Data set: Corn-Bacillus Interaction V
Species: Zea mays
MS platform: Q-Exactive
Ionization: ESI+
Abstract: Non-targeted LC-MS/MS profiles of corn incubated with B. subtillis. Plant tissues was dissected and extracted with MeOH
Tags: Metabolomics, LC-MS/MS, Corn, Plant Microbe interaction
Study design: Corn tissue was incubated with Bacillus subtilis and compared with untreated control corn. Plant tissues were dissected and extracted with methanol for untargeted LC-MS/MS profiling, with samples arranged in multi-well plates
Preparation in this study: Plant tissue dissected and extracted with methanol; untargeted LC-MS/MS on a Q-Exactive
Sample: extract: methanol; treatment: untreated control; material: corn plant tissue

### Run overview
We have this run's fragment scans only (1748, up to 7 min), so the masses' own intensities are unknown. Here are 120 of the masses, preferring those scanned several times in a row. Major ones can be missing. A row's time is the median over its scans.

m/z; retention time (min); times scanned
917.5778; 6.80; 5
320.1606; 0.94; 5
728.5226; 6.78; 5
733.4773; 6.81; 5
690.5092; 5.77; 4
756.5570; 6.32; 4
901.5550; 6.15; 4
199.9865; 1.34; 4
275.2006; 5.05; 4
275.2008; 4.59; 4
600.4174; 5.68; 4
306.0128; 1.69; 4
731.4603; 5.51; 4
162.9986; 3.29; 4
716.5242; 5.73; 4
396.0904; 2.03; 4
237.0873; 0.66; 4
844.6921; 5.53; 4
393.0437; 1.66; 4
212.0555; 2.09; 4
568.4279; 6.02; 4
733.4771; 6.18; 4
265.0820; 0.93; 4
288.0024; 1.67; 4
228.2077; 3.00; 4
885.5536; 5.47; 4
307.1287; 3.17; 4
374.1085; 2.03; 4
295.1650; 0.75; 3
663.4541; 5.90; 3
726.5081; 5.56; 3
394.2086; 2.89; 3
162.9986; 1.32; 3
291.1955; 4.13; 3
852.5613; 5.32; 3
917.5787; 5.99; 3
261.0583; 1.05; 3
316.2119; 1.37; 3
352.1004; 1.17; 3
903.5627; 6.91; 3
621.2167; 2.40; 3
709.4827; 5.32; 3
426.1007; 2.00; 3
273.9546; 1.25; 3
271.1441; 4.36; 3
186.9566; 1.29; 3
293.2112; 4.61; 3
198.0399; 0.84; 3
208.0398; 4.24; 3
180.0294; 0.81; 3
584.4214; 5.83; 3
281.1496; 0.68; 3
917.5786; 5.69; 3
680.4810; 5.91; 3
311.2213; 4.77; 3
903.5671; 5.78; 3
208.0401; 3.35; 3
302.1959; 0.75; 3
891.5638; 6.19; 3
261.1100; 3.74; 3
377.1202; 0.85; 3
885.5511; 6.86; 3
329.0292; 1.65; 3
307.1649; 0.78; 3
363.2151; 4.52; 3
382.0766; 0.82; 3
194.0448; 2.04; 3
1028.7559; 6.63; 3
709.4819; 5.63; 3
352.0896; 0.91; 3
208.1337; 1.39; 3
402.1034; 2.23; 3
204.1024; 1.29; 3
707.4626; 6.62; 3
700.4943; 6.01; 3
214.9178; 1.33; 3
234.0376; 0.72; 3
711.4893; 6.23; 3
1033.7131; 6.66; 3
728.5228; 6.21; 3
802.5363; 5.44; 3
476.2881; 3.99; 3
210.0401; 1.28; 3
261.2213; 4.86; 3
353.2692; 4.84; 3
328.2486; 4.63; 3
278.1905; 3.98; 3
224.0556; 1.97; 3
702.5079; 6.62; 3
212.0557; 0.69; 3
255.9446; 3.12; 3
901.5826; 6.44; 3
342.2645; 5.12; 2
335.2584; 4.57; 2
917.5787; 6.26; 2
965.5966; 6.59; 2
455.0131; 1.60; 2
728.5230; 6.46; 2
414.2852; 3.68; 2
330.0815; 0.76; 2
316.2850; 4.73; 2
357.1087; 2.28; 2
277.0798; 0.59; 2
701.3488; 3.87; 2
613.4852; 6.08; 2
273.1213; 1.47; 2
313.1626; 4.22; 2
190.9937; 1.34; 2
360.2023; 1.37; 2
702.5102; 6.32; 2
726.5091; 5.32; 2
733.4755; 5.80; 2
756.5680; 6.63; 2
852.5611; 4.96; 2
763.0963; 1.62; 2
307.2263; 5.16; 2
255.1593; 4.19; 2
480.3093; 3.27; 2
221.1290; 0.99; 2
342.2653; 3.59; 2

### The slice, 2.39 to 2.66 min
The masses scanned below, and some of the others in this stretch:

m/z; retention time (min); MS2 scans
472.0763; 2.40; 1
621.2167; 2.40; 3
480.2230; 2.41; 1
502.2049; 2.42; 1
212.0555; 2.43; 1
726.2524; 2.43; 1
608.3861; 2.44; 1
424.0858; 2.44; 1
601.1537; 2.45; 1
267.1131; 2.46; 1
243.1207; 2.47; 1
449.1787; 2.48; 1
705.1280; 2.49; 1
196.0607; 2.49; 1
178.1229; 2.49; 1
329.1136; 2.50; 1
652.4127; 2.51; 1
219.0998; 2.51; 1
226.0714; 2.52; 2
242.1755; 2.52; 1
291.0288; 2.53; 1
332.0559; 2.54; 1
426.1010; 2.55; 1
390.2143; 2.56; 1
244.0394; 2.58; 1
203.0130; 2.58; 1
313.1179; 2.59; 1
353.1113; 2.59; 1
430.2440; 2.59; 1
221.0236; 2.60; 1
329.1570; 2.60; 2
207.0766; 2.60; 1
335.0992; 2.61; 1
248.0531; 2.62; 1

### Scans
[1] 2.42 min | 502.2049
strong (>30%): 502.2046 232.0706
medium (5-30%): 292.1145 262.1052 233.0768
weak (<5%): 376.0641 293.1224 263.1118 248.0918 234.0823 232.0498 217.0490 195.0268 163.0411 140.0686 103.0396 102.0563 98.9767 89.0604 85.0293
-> Likely formula C24H33NO9 ([M+Na]+, ion C24H33NNaO9+).
Ranked candidates for C24H33NO9 [M+Na]+:
- COc1cc(C(NCCO)C(CO)Oc2c(OC)cc(C=CCO)cc2OC)cc(OC)c1O (in silico) (20%)
- something else (80%)
Assigned peaks:
- 502.2046 = C24H33NNaO9+ precursor
- 292.1145 = C13H19NNaO5+
- 262.1052 = C12H17NNaO4+
- 232.0706 = C11H13NaO4+•

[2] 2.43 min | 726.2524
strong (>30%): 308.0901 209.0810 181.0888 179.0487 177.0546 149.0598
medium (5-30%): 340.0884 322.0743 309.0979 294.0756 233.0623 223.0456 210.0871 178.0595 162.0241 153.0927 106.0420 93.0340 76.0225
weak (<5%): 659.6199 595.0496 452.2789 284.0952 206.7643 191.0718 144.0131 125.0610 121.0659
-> Ion formula probably C32H44N3O14S+. Likely class: Carboxylic acids and derivatives.
Ranked candidates for C32H43N3O14S [M+H]+:
- COc1cc(C(SCC(NC(=O)CCC(N)C(=O)O)C(=O)NCC(=O)O)C(CO)Oc2c(OC)cc(C=CCO)cc2OC)cc(OC)c1O (in silico) (12%)
- something else (88%)
Assigned peaks:
- 309.0979 = C15H17O7+
- 308.0901 = C10H18N3O6S+
- 223.0456 = C7H11O8+
- 209.0810 = C11H13O4+
- 177.0546 = C10H9O3+
- 162.0241 = C8H6N2S+•
- 149.0598 = C9H9O2+
- 93.0340 = C6H5O+
- 76.0225 = C2H6NS+

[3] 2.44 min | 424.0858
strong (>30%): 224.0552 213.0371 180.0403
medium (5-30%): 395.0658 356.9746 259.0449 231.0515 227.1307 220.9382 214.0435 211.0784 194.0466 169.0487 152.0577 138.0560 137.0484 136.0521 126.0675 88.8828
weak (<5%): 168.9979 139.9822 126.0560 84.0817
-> Likely formula C16H19NO11 ([M+Na]+, ion C16H19NNaO11+). This ion alone may not settle the call.
Assigned peaks:
- 259.0449 = C10H11O8+
- 224.0552 = C10H10NO5+
- 213.0371 = C7H10NaO6+
- 169.0487 = C8H9O4+
- 138.0560 = C7H8NO2+
- 126.0560 = C6H8NO2+
- 84.0817 = C5H10N+

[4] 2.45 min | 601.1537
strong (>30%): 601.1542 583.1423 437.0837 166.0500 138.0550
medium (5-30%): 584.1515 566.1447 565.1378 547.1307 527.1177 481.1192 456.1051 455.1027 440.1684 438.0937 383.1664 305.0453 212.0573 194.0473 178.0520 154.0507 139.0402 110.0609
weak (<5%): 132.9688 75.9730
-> Ion formula probably C27H30NaO14+. A better scan would help confirm this.

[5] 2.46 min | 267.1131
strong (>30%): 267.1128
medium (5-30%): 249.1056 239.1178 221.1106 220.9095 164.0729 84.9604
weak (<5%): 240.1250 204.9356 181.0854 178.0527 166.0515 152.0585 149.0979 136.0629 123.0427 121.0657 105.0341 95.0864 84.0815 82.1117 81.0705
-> Likely formula C16H14N2O2 ([M+H]+, ion C16H15N2O2+).

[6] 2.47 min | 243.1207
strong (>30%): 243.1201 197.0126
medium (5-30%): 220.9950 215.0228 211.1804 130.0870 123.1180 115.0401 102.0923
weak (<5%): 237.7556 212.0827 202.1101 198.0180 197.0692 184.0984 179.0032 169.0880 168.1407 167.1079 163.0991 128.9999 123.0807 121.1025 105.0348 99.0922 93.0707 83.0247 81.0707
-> Low-mass fragments fit 99.0922 C5H11N2+, 93.0707 C7H9+, 83.0247 C3H3N2O+, 81.0707 C6H9+.

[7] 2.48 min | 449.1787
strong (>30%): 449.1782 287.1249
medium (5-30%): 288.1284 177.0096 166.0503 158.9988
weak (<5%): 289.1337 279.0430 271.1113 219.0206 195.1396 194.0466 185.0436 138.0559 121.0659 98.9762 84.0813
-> Likely formula C21H30O9 ([M+Na]+, ion C21H30NaO9+).
Assigned peaks:
- 449.1782 = C21H30NaO9+ precursor
- 287.1249 = C15H20NaO4+

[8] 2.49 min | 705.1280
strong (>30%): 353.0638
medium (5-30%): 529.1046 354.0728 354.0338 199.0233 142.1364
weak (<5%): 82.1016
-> The ion is C29H30NaO19+.
Assigned peaks:
- 353.0638 = C17H14NaO7+
- 199.0233 = C8H7O6+

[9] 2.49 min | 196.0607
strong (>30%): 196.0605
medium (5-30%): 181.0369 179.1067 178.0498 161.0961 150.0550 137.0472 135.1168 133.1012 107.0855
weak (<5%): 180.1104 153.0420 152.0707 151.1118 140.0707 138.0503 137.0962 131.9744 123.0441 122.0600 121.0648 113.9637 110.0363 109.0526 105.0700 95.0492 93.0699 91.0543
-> Likely formula C9H9NO4 ([M+H]+, ion C9H10NO4+).

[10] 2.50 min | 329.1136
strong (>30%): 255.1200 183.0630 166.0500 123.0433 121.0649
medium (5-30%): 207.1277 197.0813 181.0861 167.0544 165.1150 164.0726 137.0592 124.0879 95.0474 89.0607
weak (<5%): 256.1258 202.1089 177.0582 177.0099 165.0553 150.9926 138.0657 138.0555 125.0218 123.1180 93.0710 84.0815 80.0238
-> Ion formula probably C17H17N2O5+. This ion alone may not settle the call.
Assigned peaks:
- 197.0813 = C10H13O4+
- 181.0861 = C10H13O3+
- 166.0500 = C8H8NO3+
- 137.0592 = C8H9O2+
- 123.0433 = C7H7O2+
- 121.0649 = C8H9O+
- 84.0815 = C5H10N+

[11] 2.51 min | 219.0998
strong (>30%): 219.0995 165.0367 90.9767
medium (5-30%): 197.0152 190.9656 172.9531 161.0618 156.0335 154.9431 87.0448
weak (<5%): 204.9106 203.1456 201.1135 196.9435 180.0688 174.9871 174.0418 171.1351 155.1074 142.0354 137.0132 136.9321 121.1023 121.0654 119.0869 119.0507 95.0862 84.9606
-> The ion is C11H16NaO3+. This ion alone may not settle the call. Much of the strong signal is not assigned to this ion.

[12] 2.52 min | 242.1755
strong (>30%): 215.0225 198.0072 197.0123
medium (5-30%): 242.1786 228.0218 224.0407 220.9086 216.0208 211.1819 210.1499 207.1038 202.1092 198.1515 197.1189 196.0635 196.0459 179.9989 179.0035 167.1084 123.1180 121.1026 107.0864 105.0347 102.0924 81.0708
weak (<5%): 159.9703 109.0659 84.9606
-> Ion formula probably C13H24NO3+. Much of the strong signal is not assigned to this ion.

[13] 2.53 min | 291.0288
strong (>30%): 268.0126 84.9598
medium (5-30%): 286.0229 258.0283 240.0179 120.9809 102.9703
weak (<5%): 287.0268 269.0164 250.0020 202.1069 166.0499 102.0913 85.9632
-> Likely calcium adduct ion: CaC11H11N2O5+.

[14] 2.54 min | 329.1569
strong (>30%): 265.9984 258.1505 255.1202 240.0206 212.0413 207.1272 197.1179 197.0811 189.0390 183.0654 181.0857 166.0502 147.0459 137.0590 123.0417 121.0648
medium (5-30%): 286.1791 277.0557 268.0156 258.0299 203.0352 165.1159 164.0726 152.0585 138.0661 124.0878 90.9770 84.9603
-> Low-mass fragments fit 138.0661 C6H8N3O+.

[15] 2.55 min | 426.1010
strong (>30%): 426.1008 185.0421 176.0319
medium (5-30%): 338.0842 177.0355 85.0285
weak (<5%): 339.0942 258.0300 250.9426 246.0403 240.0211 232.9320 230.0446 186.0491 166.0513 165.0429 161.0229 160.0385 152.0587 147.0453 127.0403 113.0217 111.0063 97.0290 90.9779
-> Likely formula C16H21NO11 ([M+Na]+, ion C16H21NNaO11+).
Assigned peaks:
- 426.1008 = C16H21NNaO11+ precursor
- 339.0942 = C12H19O11+ (loss of C4H2NNa)
- 338.0842 = C13H17NNaO8+ (loss of C3H4O3)
- 185.0421 = C6H10NaO5+
- 176.0319 = C7H7NNaO3+
- 85.0285 = C4H5O2+

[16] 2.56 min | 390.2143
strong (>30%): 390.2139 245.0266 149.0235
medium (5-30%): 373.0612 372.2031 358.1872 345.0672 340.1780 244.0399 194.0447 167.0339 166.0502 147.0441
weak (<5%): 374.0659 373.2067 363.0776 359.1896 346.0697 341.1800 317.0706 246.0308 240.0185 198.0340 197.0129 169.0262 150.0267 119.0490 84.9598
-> Ion formula probably C19H28N5O4+.
Assigned peaks:
- 390.2139 = C19H28N5O4+ precursor
- 372.2031 = C19H26N5O3+ (loss of H2O)
- 358.1872 = C18H24N5O3+ (loss of CH4O)
- 340.1780 = C18H22N5O2+
- 194.0447 = C9H8NO4+
- 167.0339 = C8H7O4+
- 166.0502 = C8H8NO3+
- 149.0235 = C8H5O3+
- 147.0441 = C9H7O2+

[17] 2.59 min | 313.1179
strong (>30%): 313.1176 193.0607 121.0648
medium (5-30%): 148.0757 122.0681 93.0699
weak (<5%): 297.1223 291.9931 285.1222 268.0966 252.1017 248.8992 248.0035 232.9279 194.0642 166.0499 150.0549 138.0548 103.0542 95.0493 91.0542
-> Likely formula C17H16N2O4 ([M+H]+, ion C17H17N2O4+). A better scan would help confirm this.
Ranked candidates:
- O=C1COc2cc(C(=O)NC3CCCc4occc43)ccc2N1 as [M+H]+ (9%)
- Miraxanthin-III, O=C(O)C1=CC(=CC=NCCc2ccc(O)cc2)CC(C(=O)O)N1 as [M+H-H2O]+ (4%)
- O=C(C=Cc1ccc([N+](=O)[O-])cc1)NCCc1ccc(O)cc1 as [M+H]+ (3%)
- something else (84%)
Assigned peaks:
- 313.1176 = C17H17N2O4+ precursor
- 193.0607 = C9H9N2O3+
- 166.0499 = C8H8NO3+
- 148.0757 = C9H10NO+
- 121.0648 = C8H9O+
- 93.0699 = C7H9+

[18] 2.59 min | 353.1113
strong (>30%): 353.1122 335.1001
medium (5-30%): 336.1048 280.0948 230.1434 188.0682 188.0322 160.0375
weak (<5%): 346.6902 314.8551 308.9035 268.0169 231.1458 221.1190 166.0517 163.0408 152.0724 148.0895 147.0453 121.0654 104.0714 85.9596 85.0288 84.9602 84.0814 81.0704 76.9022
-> Candidate ion formulas, none certain: C14H22KN2O6+, score 0.10. Neutral losses: H2O to 335.1001.

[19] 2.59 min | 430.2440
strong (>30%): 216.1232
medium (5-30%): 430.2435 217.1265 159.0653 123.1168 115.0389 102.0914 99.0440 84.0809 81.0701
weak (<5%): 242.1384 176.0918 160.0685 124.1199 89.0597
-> [M+H]+ of C21H35NO8, probably COC(=O)CCC(=O)OCCN1C(C)(C)CC(OC(=O)CCC(=O)OC)CC1(C)C. Likely class: Carboxylic acids and derivatives.
Ranked candidates for C21H35NO8 [M+H]+:
- COC(=O)CCC(=O)OCCN1C(C)(C)CC(OC(=O)CCC(=O)OC)CC1(C)C (78%)
- something else (22%)
Assigned peaks:
- 430.2435 = C21H36NO8+ precursor
- 216.1232 = C10H18NO4+
- 159.0653 = C7H11O4+
- 123.1168 = C9H15+
- 115.0389 = C5H7O3+
- 102.0914 = C5H12NO+
- 99.0440 = C5H7O2+
- 84.0809 = C5H10N+ tetrahydropyridinium (piperidine type)
- 81.0701 = C6H9+

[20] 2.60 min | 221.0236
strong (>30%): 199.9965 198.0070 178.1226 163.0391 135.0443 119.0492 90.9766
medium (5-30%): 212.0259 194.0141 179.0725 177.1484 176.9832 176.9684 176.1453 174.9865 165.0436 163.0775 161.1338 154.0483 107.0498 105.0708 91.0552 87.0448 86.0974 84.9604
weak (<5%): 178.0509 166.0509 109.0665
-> Low-mass fragments fit 107.0498 C7H7O+, 87.0448 C4H7O2+.

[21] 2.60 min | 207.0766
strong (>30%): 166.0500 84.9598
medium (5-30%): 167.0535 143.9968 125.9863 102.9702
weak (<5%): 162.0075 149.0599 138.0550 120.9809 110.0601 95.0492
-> Ion formula probably C10H11N2O3+. This ion alone may not settle the call.
Assigned peaks:
- 166.0500 = C8H8NO3+ (loss of C2H3N)

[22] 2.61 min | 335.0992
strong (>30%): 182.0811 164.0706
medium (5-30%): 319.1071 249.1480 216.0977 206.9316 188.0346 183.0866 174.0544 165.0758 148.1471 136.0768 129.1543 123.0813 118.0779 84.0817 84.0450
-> Elutes with scan 17, and together they fit one molecule, C17H16N2O4, as [M+H]+ there and [M+Na]+ here. Going by this scan only: Candidate ion formulas, none certain: C14H15N4O6+, score 0.59. Top candidate: [M+H]+ of C14H14N4O6. Under C14H15N4O6+: fragment formulas: 188.0346 C10H6NO3+, 182.0811 C9H12NO3+, 174.0544 C10H8NO2+, 164.0706 C9H10NO2+, 123.0813 C8H11O+, 84.0817 C5H10N+, 84.0450 C4H6NO+.

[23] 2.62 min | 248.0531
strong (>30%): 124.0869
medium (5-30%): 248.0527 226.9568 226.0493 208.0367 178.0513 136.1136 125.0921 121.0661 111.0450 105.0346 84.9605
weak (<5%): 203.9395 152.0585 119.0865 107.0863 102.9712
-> The ion is C10H11NNaO5+. This ion alone may not settle the call. Much of the strong signal is not assigned to this ion.

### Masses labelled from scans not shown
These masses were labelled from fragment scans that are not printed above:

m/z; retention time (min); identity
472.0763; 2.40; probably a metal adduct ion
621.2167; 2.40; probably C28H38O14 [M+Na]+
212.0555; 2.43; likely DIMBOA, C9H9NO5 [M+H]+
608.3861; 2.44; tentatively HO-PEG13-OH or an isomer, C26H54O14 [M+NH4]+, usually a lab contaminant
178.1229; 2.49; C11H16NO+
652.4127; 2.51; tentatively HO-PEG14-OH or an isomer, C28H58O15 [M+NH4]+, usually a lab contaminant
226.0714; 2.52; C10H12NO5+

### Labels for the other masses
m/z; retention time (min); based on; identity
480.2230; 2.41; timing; probably [M+H]+ of the molecule that gives 502.2049 (C24H33NO9)
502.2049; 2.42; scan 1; probably C24H33NO9 [M+Na]+
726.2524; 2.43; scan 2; tentatively C32H44N3O14S+
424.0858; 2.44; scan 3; probably C16H19NO11 [M+Na]+
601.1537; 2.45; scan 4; tentatively C27H30NaO14+
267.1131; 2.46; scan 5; probably C16H14N2O2 [M+H]+
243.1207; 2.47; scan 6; unknown
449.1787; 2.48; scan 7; probably C21H30O9 [M+Na]+
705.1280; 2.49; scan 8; C29H30NaO19+
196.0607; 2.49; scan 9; probably C9H9NO4 [M+H]+
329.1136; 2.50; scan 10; tentatively C17H17N2O5+
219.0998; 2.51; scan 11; probably C11H16NaO3+ (the spectrum may be mixed)
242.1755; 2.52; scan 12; tentatively C13H24NO3+ (the spectrum may be mixed)
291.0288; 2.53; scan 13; probably a calcium adduct ion
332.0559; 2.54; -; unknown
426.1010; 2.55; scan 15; probably C16H21NO11 [M+Na]+
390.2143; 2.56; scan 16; tentatively C19H28N5O4+
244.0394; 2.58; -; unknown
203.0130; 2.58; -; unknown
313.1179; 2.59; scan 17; probably C17H16N2O4 [M+H]+
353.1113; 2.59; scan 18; unknown
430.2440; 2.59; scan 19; likely COC(=O)CCC(=O)OCCN1C(C)(C)CC(OC(=O)CCC(=O)OC)CC1(C)C, C21H35NO8 [M+H]+, usually a lab contaminant
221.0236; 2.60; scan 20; unknown
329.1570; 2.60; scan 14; unknown
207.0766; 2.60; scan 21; tentatively C10H11N2O3+
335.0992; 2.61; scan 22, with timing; probably [M+Na]+ of the molecule that gives 313.1179 (C17H16N2O4)
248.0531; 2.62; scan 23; probably C10H11NNaO5+ (the spectrum may be mixed)

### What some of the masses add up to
- At 2.42 min, 2 masses probably come from one molecule, C24H33NO9: 502.2049 [M+Na]+ and 480.2230 [M+H]+.
- At 2.59 min, 2 masses probably come from one molecule, C17H16N2O4: 313.1179 [M+H]+ and 335.0992 [M+Na]+.